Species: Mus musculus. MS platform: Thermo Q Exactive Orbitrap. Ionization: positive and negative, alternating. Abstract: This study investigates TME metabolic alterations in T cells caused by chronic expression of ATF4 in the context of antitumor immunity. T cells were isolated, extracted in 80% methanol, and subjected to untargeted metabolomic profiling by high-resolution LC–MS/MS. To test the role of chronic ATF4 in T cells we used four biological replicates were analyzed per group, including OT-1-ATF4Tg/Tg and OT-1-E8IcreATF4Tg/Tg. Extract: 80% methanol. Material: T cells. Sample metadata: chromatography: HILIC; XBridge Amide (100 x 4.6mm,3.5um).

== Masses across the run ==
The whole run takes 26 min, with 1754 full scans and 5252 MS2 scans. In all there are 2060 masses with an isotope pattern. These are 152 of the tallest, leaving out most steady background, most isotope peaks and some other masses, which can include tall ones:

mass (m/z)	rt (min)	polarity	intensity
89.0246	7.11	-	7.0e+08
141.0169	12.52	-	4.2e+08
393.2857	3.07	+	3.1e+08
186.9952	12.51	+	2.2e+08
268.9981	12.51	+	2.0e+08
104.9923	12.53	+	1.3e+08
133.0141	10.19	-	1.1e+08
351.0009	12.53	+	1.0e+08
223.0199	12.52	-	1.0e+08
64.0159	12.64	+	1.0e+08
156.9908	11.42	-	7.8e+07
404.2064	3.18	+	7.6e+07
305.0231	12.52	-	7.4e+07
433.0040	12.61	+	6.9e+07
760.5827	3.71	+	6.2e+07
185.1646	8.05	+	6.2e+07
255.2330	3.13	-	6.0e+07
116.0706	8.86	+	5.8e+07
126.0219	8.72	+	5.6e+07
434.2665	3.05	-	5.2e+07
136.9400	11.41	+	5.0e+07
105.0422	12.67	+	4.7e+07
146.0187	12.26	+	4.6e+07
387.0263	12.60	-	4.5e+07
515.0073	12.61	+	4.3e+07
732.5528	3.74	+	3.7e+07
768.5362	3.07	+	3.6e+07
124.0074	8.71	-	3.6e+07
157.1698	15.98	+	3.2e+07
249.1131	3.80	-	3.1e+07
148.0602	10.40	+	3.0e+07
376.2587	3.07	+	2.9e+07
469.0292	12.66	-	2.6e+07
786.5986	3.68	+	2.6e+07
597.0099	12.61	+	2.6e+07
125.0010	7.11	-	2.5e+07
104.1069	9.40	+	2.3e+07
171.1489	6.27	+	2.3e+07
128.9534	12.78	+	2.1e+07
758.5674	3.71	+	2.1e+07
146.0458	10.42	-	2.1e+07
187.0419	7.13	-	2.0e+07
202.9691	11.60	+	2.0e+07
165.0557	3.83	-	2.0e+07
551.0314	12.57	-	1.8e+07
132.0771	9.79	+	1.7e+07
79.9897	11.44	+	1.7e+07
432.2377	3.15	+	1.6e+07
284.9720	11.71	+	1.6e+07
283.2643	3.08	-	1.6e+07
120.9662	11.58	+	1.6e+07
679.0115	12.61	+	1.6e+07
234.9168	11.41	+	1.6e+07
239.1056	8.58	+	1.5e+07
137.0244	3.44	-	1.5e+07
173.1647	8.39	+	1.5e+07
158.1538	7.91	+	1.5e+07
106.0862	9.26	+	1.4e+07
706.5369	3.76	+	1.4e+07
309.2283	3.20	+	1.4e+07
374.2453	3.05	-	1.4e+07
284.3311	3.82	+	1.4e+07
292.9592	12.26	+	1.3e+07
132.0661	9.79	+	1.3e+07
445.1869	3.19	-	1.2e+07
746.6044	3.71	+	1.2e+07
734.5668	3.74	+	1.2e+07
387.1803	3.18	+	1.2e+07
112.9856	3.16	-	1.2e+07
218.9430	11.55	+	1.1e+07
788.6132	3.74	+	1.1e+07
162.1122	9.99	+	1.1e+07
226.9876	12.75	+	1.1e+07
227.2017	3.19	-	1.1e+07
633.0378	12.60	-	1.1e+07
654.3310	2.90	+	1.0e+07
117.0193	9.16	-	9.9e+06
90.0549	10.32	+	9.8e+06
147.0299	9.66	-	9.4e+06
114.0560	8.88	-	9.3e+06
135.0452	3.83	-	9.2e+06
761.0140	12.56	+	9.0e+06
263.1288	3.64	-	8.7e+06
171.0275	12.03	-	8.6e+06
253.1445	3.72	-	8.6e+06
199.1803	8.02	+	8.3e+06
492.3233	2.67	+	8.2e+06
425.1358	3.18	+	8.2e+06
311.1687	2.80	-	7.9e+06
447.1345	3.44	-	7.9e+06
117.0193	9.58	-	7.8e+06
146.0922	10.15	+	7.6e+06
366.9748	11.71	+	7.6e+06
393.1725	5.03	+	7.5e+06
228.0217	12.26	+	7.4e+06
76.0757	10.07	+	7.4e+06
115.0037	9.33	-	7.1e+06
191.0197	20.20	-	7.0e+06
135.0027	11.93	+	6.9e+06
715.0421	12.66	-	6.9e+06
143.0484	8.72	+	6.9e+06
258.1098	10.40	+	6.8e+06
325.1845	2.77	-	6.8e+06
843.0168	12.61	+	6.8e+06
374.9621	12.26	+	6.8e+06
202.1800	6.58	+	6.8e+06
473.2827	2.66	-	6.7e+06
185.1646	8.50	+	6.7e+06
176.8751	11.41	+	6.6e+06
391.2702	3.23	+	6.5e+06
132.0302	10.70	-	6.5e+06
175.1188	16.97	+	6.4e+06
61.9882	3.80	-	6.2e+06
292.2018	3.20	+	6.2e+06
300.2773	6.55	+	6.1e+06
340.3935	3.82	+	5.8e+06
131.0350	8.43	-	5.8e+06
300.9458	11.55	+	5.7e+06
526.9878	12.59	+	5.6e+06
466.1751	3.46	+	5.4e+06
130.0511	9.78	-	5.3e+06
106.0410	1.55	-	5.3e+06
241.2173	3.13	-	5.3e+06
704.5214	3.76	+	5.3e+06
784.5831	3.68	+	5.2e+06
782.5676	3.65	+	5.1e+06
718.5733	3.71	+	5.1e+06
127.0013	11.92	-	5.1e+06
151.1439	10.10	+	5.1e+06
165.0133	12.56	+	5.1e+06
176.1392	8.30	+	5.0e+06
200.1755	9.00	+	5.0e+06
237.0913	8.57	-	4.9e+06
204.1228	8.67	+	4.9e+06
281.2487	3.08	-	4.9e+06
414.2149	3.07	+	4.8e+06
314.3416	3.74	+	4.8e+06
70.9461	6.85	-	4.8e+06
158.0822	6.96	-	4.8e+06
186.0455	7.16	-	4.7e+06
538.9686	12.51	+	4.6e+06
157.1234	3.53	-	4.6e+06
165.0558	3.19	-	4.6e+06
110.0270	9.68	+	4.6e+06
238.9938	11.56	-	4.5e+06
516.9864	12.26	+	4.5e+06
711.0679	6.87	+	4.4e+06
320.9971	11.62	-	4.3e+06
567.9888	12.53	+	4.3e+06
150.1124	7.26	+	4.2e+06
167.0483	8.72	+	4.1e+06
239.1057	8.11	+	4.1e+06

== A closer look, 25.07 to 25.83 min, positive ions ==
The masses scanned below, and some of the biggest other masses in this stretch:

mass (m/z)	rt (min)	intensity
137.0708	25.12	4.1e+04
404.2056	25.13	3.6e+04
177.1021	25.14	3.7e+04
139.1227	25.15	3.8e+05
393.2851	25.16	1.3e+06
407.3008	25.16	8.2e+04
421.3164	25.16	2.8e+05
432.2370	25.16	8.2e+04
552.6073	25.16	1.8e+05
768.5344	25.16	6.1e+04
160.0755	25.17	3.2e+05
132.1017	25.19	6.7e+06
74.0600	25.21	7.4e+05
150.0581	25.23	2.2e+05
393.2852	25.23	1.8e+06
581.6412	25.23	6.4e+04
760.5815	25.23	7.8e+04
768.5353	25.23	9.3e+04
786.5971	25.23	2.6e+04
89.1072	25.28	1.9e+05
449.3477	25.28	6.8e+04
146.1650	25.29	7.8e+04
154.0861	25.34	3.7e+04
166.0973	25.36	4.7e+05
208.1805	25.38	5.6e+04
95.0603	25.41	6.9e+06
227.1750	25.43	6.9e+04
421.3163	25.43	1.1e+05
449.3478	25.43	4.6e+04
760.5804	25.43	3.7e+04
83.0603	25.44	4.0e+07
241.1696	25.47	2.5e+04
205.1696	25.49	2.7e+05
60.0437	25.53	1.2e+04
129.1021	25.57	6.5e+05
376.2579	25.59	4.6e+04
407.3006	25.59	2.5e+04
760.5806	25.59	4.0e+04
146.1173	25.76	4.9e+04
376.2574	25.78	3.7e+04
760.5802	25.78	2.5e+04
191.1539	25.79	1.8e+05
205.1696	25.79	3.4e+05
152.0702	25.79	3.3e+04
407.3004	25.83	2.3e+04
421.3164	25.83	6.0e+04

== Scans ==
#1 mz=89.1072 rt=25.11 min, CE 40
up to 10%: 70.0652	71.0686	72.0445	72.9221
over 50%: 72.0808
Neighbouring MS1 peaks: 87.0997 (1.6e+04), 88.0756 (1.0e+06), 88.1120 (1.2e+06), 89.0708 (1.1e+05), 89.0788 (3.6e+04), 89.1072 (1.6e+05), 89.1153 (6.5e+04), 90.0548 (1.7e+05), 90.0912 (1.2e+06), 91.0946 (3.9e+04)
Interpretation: Tentatively Putrescine, NCCCCN (C4H12N2, [M+H]+). Estimated probability 0.67. The spectrum may be mixed.
Possible structures for C4H12N2 [M+H]+ (probability):
- Putrescine, NCCCCN: 0.67
- other: 0.33
Peaks:
- m/z 72.0808 C4H10N+ loss of NH3

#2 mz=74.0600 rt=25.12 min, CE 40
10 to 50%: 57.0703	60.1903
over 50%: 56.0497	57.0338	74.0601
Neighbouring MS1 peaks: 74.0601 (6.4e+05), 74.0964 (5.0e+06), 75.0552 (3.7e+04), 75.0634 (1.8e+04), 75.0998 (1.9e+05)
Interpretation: Ion C3H8NO+, likely [M+H]+ of C3H7NO; structure open. Estimated probability 0.91. The spectrum may be mixed.
Possible structures for C3H7NO [M+H]+ (probability):
- Aminoacetone, CC(=O)CN: 0.32
- other: 0.68
Peaks:
- m/z 56.0497 C3H6N+ loss of H2O
- m/z 57.0338 C3H5O+ loss of NH3
- m/z 74.0601 precursor

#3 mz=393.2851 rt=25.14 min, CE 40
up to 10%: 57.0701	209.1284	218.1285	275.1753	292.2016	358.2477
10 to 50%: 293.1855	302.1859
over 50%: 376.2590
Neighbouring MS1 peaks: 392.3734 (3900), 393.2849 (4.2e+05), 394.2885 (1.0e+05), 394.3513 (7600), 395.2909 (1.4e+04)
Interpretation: Tentatively CC(C)(C)C(=O)Nc1cc(NC(=O)C(C)(C)C)cc(NC(=O)C(C)(C)C)c1 (C21H33N3O3, [M+NH4]+). Estimated probability 0.65. Likely class: Benzene and substituted derivatives.
Possible structures for C21H33N3O3 [M+NH4]+ (probability):
- CC(C)(C)C(=O)Nc1cc(NC(=O)C(C)(C)C)cc(NC(=O)C(C)(C)C)c1: 0.65
- N-[3,5-bis(2-methylbutanoylamino)phenyl]-2-methylbutanamide, CCC(C)C(=O)Nc1cc(NC(=O)C(C)CC)cc(NC(=O)C(C)CC)c1: 0.05
- other: 0.30
Peaks:
- m/z 57.0701 C4H9+
- m/z 209.1284 C11H17N2O2+ loss of C10H20N2O
- m/z 292.2016 C16H26N3O2+ loss of C5H11NO
- m/z 293.1855 C16H25N2O3+ loss of C5H12N2
- m/z 376.2590 C21H34N3O3+ loss of NH3

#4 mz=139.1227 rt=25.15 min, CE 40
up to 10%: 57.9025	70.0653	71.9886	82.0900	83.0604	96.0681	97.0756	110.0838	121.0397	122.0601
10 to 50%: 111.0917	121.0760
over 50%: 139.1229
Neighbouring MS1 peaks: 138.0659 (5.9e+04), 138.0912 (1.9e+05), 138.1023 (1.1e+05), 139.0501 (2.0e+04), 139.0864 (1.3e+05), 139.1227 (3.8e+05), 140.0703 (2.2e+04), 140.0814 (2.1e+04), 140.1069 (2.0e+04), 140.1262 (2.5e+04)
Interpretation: Ion C8H15N2+, likely [M+H]+ of C8H14N2; structure open. Estimated probability 0.80.
Possible structures for C8H15N2 [M]+ (probability):
- C4mim, CCCCn1cc[n+](C)c1: 0.12
- 1,3-diethyl-2-methylimidazol-1-ium, CCn1cc[n+](CC)c1C: 0.09
- other: 0.79
Peaks:
- m/z 70.0653 C4H8N+ loss of C4H7N
- m/z 83.0604 C4H7N2+ loss of C4H8
- m/z 97.0756 C5H9N2+ loss of C3H6
- m/z 111.0917 C6H11N2+ loss of C2H4
- m/z 139.1229 precursor

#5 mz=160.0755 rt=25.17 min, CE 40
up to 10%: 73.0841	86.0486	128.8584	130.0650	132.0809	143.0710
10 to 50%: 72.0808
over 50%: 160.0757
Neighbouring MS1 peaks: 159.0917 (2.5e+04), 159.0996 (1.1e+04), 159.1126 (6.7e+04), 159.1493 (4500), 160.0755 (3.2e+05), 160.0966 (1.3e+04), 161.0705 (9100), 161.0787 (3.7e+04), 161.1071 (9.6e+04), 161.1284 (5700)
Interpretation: Ion formula C10H10NO+; adduct and structure open.

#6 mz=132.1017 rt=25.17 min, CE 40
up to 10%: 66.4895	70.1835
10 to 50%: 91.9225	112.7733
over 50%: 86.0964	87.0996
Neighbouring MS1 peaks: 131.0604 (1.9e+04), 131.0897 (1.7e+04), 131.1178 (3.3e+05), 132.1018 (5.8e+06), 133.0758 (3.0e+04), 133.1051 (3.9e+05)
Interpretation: Ion C6H14NO2+, likely [M+H]+ of C6H13NO2; structure open. Some main peaks are unassigned, so the spectrum may be mixed.

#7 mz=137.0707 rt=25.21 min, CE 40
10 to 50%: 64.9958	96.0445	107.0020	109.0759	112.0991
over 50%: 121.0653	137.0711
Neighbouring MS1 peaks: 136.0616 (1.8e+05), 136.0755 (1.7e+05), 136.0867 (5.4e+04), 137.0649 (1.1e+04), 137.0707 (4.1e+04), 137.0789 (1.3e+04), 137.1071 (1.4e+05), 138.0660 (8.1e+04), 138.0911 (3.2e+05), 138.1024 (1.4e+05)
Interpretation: Ion formula C7H9N2O+; adduct and structure open. This scan alone may not settle the call. The spectrum may be mixed.

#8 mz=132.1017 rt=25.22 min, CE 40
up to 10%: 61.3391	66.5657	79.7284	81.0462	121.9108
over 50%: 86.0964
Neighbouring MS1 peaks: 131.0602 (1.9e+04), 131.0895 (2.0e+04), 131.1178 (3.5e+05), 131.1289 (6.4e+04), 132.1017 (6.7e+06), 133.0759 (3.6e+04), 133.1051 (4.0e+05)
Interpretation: Ion C6H14NO2+, likely [M+H]+ of C6H13NO2; structure open. Estimated probability 0.78. Likely class: Carboxylic acids and derivatives.
Peaks:
- m/z 86.0964 C5H12N+ loss of CH2O2

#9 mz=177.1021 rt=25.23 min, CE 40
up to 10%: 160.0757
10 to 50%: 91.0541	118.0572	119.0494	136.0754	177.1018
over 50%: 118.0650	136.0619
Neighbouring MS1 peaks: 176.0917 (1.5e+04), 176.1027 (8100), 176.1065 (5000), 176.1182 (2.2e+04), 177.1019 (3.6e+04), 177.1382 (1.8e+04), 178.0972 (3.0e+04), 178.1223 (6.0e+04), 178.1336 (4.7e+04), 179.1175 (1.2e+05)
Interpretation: Ion C10H13N2O+, likely [M+H]+ of C10H12N2O; structure open. Estimated probability 0.80.
Peaks:
- m/z 91.0541 C7H7+ loss of C3H6N2O
- m/z 118.0650 C8H8N+ loss of C2H5NO
- m/z 119.0494 C8H7O+ loss of C2H6N2
- m/z 136.0754 C8H10NO+ loss of C2H3N
- m/z 160.0757 C10H10NO+ loss of NH3
- m/z 177.1018 precursor

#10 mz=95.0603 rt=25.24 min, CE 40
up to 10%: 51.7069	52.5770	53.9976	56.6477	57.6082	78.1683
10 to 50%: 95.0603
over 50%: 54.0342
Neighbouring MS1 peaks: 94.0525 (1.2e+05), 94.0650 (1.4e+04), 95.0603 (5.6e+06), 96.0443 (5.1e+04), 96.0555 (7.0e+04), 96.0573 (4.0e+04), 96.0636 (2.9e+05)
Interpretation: Ion formula C5H7N2+; adduct and structure open. Estimated probability 1.00.
Peaks:
- m/z 54.0342 C3H4N+ loss of C2H3N
- m/z 95.0603 precursor

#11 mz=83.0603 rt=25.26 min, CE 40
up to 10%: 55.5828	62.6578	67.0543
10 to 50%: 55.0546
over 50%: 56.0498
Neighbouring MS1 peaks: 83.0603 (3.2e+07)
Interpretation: Ion C4H7N2+, likely [M+H]+ of C4H6N2; structure open. This scan alone may not settle the call. Estimated probability 0.73.
Possible structures for C4H6N2 [M+H]+ (probability):
- Fomepizole, Cc1cn[nH]c1: 0.34
- 1-Methylimidazole, Cn1ccnc1: 0.07
- other: 0.59
Peaks:
- m/z 56.0498 C3H6N+ loss of HCN

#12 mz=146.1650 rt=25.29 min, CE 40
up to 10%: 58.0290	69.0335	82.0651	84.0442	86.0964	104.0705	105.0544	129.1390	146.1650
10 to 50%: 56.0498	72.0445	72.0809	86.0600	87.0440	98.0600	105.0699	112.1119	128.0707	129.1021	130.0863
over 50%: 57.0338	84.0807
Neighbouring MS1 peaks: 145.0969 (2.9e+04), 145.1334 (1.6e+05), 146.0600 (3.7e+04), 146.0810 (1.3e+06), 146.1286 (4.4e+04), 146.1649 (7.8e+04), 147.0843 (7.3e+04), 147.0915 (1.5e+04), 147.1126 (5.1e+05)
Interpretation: Ion formula C7H20N3+; adduct and structure open. The spectrum may be mixed.

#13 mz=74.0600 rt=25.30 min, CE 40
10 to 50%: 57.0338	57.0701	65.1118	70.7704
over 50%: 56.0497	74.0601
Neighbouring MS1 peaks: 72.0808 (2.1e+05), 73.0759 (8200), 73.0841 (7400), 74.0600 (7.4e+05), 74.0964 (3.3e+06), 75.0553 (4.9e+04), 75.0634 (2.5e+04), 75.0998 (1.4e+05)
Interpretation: Ion C3H8NO+, likely [M+H]+ of C3H7NO; structure open. Estimated probability 0.92. The spectrum may be mixed.
Possible structures for C3H7NO [M+H]+ (probability):
- Aminoacetone, CC(=O)CN: 0.32
- other: 0.68
Peaks:
- m/z 56.0497 C3H6N+ loss of H2O
- m/z 57.0338 C3H5O+ loss of NH3
- m/z 74.0601 precursor

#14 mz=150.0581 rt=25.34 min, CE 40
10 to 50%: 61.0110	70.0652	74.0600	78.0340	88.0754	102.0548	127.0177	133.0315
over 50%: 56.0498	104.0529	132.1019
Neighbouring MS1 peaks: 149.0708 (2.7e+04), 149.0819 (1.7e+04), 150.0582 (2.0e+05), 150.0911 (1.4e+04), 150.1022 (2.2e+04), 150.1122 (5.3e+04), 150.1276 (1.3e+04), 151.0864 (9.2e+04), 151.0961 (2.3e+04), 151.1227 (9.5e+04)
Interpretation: Tentatively Methionine, CSCCC(N)C(=O)O (C5H11NO2S, [M+H]+). Estimated probability 0.53.
Possible structures for C5H11NO2S [M+H]+ (probability):
- Methionine, CSCCC(N)C(=O)O: 0.53
- other: 0.47
Peaks:
- m/z 56.0498 C3H6N+ loss of C2H6O2S
- m/z 61.0110 C2H5S+ loss of C3H7NO2
- m/z 70.0652 C4H8N+ loss of CH4O2S
- m/z 74.0600 C3H8NO+ loss of C2H4OS
- m/z 78.0340 C5H4N+
- m/z 88.0754 C4H10NO+ loss of CH2OS
- m/z 102.0548 C4H8NO2+ loss of CH4S
- m/z 104.0529 C4H10NS+ loss of CH2O2
- m/z 133.0315 C5H9O2S+ loss of NH3

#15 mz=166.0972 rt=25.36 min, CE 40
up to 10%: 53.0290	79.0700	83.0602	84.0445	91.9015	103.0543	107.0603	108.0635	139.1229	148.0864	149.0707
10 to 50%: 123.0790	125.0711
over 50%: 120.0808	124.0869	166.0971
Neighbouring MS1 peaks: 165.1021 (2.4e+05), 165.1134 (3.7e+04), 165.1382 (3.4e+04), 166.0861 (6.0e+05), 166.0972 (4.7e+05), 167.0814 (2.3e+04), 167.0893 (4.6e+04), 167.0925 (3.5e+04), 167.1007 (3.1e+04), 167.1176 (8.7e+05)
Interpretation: Ion C8H12N3O+, likely [M+H]+ of C8H11N3O; structure open. Estimated probability 0.84. The spectrum may be mixed.
Peaks:
- m/z 123.0790 C6H9N3+•
- m/z 124.0869 C6H10N3+ loss of C2H2O
- m/z 125.0711 C6H9N2O+ loss of C2H3N
- m/z 149.0707 C8H9N2O+ loss of NH3
- m/z 166.0971 precursor

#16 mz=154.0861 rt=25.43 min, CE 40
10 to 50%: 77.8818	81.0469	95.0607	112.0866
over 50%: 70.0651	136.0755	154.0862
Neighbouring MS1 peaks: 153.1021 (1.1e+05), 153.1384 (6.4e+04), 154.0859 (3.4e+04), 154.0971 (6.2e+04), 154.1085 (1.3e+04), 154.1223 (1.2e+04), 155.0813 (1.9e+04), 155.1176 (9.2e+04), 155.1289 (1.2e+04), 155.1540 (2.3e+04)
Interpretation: Ion formula C8H12NO2+; adduct and structure open. Estimated probability 1.00.
Peaks:
- m/z 70.0651 C4H8N+ loss of C4H4O2
- m/z 136.0755 C8H10NO+ loss of H2O
- m/z 154.0862 precursor

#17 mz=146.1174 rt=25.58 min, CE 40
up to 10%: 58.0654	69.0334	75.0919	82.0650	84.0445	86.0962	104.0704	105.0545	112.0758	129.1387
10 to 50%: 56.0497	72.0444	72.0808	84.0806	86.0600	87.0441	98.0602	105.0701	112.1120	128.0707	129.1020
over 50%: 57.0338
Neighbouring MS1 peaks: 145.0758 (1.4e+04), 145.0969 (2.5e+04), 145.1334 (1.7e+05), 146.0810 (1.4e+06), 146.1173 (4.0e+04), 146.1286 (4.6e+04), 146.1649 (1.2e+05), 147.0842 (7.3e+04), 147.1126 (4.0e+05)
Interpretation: Ion formula C7H16NO2+; adduct and structure open. Estimated probability 1.00.
Peaks:
- m/z 56.0497 C3H6N+ loss of C4H10O2
- m/z 57.0338 C3H5O+ loss of C4H11NO
- m/z 58.0654 C3H8N+ loss of C4H8O2
- m/z 69.0334 C4H5O+
- m/z 72.0444 C3H6NO+ loss of C4H10O
- m/z 72.0808 C4H10N+ loss of C3H6O2
- m/z 82.0650 C5H8N+
- m/z 84.0445 C4H6NO+
- m/z 84.0806 C5H10N+ loss of C2H6O2
- m/z 86.0600 C4H8NO+ loss of C3H8O
- m/z 86.0962 C5H12N+ loss of C2H4O2
- m/z 87.0441 C4H7O2+ loss of C3H9N
- m/z 98.0602 C5H8NO+
- m/z 104.0704 C4H10NO2+ loss of C3H6
- m/z 112.0758 C6H10NO+

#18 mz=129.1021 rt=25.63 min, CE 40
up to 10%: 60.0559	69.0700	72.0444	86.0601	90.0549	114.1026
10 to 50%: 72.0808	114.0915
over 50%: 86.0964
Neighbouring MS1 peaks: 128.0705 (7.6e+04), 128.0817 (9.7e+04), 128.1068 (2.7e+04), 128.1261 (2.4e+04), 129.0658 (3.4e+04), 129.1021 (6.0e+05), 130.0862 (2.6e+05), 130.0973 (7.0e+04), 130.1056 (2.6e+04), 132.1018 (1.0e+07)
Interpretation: Ion formula C6H13N2O+; adduct and structure open. Estimated probability 0.99.
Peaks:
- m/z 69.0700 C5H9+ loss of CH4N2O
- m/z 72.0808 C4H10N+ loss of C2H3NO
- m/z 86.0601 C4H8NO+ loss of C2H5N
- m/z 86.0964 C5H12N+ loss of HNCO

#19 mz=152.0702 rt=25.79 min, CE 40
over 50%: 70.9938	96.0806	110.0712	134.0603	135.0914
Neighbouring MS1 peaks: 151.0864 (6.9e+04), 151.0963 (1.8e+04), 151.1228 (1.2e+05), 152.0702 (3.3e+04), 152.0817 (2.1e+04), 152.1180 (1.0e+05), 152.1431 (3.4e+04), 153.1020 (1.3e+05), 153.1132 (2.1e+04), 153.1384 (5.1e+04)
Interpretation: Tentative composition C8H10NO2+. The spectrum may be mixed.

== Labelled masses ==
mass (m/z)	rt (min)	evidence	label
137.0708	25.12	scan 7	probably C7H9N2O+ (the spectrum may be mixed)
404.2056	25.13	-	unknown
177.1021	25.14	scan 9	probably C10H12N2O [M+H]+
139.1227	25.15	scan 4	probably C8H14N2 [M+H]+
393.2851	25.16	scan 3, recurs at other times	tentatively CC(C)(C)C(=O)Nc1cc(NC(=O)C(C)(C)C)cc(NC(=O)C(C)(C)C)c1, C21H33N3O3 [M+NH4]+, usually a lab contaminant (perhaps background, or a peak's tail)
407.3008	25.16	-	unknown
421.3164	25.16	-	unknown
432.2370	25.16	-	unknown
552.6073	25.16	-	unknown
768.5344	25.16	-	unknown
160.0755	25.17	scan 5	probably C10H10NO+
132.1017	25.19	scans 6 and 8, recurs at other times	probably C6H13NO2 [M+H]+ (the spectrum may be mixed) (perhaps background, or a peak's tail)
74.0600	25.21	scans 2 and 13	probably C3H7NO [M+H]+ (the spectrum may be mixed)
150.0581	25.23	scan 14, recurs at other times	tentatively Methionine, C5H11NO2S [M+H]+ (perhaps background, or a peak's tail)
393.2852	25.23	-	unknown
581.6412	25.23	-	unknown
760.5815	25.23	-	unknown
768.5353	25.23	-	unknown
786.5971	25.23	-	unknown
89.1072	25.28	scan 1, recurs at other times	tentatively Putrescine, C4H12N2 [M+H]+ (the spectrum may be mixed) (perhaps background, or a peak's tail)
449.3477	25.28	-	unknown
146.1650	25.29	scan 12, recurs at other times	probably C7H20N3+ (the spectrum may be mixed) (perhaps background, or a peak's tail)
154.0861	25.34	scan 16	C8H12NO2+
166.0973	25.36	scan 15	probably C8H11N3O [M+H]+ (the spectrum may be mixed)
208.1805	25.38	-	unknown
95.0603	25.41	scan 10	C5H7N2+
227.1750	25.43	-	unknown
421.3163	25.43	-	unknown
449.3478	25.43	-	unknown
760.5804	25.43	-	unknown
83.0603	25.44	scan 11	probably C4H6N2 [M+H]+
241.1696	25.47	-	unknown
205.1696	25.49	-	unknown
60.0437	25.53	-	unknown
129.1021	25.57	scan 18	C6H13N2O+
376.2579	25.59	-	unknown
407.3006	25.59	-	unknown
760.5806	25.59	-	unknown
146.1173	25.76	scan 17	C7H16NO2+
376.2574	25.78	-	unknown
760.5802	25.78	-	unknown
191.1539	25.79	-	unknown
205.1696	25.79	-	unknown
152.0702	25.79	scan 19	tentatively C8H10NO2+ (the spectrum may be mixed)
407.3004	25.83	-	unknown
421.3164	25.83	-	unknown